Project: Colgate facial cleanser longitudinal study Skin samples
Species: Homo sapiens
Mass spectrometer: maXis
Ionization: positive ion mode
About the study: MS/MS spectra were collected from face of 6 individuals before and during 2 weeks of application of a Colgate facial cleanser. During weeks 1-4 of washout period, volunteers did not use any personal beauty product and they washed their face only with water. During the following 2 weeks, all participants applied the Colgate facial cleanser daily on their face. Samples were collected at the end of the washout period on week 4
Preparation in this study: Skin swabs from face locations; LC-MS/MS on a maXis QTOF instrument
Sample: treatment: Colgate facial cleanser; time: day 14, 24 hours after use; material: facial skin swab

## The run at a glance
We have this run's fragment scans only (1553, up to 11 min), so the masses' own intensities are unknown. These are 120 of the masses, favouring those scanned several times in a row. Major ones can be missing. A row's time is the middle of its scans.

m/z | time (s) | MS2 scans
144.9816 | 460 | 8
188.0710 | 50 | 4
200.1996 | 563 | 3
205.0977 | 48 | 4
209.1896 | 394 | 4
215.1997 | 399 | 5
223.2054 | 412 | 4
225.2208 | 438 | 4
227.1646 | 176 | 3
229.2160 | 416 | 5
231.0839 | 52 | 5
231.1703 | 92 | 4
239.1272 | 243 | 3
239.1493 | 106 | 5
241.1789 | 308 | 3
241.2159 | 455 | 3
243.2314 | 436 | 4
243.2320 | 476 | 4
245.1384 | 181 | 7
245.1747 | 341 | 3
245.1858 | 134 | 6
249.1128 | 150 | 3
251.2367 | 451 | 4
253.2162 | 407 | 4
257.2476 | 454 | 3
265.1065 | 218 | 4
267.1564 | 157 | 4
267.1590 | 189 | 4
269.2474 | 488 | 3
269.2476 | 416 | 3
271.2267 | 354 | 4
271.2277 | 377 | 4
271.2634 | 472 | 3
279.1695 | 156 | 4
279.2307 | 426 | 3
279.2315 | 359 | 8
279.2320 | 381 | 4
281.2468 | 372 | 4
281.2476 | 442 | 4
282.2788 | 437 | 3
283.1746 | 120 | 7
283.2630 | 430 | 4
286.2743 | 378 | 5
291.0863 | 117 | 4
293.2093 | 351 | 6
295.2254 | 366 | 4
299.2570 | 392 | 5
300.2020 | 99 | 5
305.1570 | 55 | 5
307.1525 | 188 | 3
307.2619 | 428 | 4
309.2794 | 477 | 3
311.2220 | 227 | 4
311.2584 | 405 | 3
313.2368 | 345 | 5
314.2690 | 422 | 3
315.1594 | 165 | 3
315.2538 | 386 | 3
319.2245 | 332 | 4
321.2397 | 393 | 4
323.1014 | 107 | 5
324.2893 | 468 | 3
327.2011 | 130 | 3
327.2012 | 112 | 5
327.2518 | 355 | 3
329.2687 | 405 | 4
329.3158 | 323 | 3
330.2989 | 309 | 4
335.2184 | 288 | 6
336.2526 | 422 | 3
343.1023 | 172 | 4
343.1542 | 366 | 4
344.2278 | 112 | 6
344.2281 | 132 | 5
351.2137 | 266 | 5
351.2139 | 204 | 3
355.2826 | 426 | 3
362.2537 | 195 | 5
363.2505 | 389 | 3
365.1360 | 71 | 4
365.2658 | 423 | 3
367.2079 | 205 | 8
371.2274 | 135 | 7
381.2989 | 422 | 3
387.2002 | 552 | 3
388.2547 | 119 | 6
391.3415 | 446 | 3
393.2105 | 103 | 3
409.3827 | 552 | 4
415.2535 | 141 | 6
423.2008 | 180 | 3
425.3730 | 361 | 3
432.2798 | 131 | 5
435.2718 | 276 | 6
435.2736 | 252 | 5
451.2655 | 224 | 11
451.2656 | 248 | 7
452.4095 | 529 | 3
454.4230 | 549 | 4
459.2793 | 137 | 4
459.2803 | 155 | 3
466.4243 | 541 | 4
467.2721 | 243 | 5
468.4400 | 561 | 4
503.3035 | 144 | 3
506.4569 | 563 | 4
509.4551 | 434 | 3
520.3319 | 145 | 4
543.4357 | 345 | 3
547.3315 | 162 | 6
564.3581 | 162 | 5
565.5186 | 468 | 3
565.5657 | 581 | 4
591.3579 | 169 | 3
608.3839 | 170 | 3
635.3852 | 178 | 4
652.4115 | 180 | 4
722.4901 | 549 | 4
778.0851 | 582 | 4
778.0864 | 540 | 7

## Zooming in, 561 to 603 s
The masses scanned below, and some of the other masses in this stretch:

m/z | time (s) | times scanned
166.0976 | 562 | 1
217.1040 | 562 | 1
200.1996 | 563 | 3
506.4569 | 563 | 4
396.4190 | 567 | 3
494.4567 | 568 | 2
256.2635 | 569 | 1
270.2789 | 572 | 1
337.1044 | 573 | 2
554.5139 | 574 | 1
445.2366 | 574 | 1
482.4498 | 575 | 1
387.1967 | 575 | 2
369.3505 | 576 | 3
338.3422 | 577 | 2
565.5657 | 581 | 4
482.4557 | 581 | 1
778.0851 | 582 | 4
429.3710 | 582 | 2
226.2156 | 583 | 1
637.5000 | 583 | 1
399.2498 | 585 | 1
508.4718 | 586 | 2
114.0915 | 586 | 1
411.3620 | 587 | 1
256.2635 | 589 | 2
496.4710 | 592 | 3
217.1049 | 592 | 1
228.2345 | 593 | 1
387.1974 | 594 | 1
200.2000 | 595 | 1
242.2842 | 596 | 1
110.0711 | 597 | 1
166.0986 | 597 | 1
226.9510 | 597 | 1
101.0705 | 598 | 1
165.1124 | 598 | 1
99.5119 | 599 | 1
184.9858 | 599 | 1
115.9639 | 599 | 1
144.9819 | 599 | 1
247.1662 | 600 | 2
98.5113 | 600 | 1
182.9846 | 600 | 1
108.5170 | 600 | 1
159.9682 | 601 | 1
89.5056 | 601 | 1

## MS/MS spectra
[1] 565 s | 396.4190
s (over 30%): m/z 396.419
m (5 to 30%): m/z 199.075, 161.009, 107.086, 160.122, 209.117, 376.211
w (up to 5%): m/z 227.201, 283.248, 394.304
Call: Tentative composition C26H54NO+. A better scan would help confirm this.

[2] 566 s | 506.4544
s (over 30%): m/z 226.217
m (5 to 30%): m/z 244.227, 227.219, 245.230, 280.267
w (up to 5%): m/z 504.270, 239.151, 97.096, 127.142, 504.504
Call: Ion C32H60NO3+, likely [M+H]+ of C32H59NO3; structure open. Estimated probability 0.70.
Peak formulas, by exact mass:
- m/z 226.217 C14H28NO+
- m/z 244.227 C14H30NO2+

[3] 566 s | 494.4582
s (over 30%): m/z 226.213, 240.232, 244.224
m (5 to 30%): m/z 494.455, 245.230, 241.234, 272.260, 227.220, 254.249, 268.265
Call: Tentative composition C31H60NO3+. A better scan would help confirm this. Much of the strong signal is not assigned to this ion.

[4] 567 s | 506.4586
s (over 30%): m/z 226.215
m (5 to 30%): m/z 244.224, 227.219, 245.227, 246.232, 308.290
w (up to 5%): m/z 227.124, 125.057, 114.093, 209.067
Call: Tentative composition C32H60NO3+. Estimated probability 0.60.
Peak formulas, by exact mass:
- m/z 226.215 C14H28NO+
- m/z 245.227 C18H29+

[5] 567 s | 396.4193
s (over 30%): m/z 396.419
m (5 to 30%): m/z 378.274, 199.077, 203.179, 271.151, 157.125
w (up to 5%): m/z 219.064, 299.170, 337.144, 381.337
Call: Tentative composition C26H54NO+. A better scan would help confirm this.

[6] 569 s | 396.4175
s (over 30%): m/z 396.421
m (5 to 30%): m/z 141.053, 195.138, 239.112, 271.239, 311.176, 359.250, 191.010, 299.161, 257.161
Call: Tentative composition C26H54NO+. A better scan would help confirm this.

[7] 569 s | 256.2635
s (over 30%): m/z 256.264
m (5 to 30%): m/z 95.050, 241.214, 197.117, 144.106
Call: Tentative composition C16H34NO+. A better scan would help confirm this.

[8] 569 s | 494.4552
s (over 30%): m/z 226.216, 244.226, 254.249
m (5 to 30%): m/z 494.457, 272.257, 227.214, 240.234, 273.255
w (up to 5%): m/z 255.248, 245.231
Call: Tentatively the lipid Cer 31:2;O2 (C31H59NO3, [M+H]+). Estimated probability 0.64.
Peak formulas, by exact mass:
- m/z 226.216 C14H28NO+
- m/z 244.226 C14H30NO2+
- m/z 254.249 C16H32NO+
- m/z 272.257 C16H34NO2+
- m/z 494.457 C31H60NO3+ (precursor)

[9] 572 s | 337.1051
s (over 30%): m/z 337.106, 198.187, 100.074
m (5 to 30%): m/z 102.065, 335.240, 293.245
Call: Tentative composition C18H18NaO5+. A better scan would help confirm this.

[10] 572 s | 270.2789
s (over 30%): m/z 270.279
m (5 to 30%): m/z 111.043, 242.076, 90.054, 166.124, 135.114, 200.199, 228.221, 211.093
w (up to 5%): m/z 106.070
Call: Tentative composition C17H36NO+. Possibly formed in the source.

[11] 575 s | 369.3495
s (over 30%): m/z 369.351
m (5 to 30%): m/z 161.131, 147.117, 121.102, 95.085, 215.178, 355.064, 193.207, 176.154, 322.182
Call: Ion formula C27H45+; adduct and structure open. A better scan would help confirm this.

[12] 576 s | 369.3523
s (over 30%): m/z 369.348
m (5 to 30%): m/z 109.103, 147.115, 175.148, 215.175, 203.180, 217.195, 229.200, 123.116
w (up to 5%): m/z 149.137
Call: Tentative composition C27H45+.

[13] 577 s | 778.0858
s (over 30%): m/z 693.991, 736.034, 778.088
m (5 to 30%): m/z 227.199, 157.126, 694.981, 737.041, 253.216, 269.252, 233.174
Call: No annotation.

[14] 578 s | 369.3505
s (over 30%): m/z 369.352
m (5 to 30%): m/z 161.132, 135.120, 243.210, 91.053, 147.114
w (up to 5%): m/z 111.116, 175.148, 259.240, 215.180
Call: Ion formula C27H45+; adduct and structure open.

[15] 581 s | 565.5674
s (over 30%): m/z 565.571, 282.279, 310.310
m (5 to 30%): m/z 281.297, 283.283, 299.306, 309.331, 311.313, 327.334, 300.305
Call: Formula candidates: C36H73N2O2+, score 0.27.

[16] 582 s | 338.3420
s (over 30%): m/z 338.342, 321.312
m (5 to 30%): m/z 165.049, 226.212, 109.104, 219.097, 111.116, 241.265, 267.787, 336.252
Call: Ion formula C22H44NO+; adduct and structure open.

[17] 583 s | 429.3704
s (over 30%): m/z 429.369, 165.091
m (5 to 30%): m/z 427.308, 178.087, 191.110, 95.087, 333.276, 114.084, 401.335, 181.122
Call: Ion formula C29H49O2+; adduct and structure open. A better scan would help confirm this.

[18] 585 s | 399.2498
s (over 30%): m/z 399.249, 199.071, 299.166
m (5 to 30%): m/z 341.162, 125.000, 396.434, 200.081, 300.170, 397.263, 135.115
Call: [M+H]+ of C18H39O7P; a weak lead is Tri(butoxyethyl)phosphate, CCCCOC(C)OP(=O)(OC(C)OCCCC)OC(C)OCCCC or something close to it.

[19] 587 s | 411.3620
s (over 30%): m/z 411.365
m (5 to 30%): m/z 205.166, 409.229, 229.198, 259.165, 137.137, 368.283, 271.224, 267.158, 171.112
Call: Tentative composition C29H47O+. A better scan would help confirm this.

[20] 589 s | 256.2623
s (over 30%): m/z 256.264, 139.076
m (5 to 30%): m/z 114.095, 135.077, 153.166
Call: Tentative composition C16H34NO+. A better scan would help confirm this.

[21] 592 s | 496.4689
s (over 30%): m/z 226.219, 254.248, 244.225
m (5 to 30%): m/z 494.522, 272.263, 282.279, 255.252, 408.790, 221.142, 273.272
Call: Tentative composition C31H62NO3+. A better scan would help confirm this. Much of the strong signal is not assigned to this ion.

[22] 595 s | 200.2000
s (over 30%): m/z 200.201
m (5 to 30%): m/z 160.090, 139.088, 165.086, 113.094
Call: Tentative composition C12H26NO+.

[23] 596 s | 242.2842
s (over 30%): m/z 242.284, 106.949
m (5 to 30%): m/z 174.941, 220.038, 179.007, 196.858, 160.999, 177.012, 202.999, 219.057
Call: Tentative composition C16H36N+.

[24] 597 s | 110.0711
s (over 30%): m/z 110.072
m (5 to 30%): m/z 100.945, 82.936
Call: Tentative composition C5H8N3+.

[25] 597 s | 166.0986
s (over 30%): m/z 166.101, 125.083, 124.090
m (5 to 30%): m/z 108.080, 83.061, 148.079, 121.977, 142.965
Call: Tentative composition C8H12N3O+. A better scan would help confirm this. Estimated probability 0.59.
Peak formulas, by exact mass:
- m/z 83.061 C4H7N2+ loss of C4H5NO
- m/z 108.080 C7H10N+ loss of CH2N2O

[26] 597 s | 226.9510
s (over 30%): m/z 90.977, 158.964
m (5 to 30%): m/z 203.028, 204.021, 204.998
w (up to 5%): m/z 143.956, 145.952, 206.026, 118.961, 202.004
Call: Likely salt cluster ion. Estimated probability 0.80.

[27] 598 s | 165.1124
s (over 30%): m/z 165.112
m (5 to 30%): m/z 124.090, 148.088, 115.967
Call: Tentative composition C8H13N4+.

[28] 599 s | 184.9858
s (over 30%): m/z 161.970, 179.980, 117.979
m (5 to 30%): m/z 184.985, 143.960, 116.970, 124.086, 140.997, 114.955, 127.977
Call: Likely inorganic or metal-containing ion. Estimated probability 0.80.

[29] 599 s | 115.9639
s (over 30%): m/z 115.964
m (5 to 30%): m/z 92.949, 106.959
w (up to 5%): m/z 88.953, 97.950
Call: Likely inorganic or metal-containing ion. A better scan would help confirm this. Estimated probability 0.76.

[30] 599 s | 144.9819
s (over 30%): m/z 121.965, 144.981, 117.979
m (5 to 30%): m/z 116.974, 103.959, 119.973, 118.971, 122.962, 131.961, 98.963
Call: Likely inorganic or metal-containing ion. Estimated probability 0.80.

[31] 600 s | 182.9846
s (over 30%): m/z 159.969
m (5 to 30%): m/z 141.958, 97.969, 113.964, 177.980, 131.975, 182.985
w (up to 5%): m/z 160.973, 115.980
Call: Likely inorganic or metal-containing ion. Estimated probability 0.80.

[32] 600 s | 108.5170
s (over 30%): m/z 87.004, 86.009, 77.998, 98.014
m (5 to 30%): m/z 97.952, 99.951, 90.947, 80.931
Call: Likely inorganic or metal-containing ion. A better scan would help confirm this. Estimated probability 0.78.

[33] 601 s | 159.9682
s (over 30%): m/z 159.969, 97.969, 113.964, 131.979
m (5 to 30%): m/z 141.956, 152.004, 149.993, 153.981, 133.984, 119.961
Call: Likely inorganic or metal-containing ion. Estimated probability 0.80.

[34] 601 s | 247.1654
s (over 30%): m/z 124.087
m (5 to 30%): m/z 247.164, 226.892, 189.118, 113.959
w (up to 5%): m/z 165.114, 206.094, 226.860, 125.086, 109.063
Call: Tentative composition C11H23N2O4+. Much of the strong signal is not assigned to this ion.

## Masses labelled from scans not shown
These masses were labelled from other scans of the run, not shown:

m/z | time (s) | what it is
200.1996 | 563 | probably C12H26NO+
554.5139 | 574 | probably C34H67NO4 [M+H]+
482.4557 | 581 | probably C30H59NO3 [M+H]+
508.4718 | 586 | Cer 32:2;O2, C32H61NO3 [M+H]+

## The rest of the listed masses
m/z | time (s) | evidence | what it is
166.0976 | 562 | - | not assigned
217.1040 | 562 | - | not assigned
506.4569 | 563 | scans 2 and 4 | probably C32H59NO3 [M+H]+
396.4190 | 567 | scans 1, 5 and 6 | tentatively C26H54NO+
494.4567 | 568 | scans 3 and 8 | tentatively Cer 31:2;O2, C31H59NO3 [M+H]+
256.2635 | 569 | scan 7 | tentatively C16H34NO+
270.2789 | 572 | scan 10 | tentatively C17H36NO+
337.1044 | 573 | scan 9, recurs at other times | tentatively C18H18NaO5+ (perhaps background, or a peak's tail)
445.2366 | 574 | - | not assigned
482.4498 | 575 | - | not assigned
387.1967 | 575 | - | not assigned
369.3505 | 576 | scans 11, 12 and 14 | probably C27H45+
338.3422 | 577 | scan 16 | probably C22H44NO+
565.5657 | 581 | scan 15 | not assigned
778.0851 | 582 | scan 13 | not assigned
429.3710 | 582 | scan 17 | probably C29H49O2+
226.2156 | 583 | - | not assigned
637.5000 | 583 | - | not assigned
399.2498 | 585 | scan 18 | tentatively Tri(butoxyethyl)phosphate or an isomer, C18H39O7P [M+H]+, usually a lab contaminant
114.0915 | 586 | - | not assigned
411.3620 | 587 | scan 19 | tentatively C29H47O+
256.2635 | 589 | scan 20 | tentatively C16H34NO+
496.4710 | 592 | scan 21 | tentatively C31H62NO3+ (the spectrum may be mixed)
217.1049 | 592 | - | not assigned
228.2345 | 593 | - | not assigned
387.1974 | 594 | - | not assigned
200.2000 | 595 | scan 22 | tentatively C12H26NO+
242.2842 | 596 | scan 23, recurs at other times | tentatively C16H36N+ (perhaps background, or a peak's tail)
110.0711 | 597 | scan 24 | tentatively C5H8N3+
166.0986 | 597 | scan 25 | tentatively C8H12N3O+
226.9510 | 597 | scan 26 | probably a salt cluster ion
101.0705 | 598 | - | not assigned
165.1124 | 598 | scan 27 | tentatively C8H13N4+
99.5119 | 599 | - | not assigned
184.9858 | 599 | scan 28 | probably an inorganic or metal-containing ion
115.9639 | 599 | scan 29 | probably an inorganic or metal-containing ion
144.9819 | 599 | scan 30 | probably an inorganic or metal-containing ion
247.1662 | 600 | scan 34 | tentatively C11H23N2O4+ (the spectrum may be mixed)
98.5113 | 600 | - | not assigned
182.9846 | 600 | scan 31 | probably an inorganic or metal-containing ion
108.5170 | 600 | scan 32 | probably an inorganic or metal-containing ion
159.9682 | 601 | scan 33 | probably an inorganic or metal-containing ion
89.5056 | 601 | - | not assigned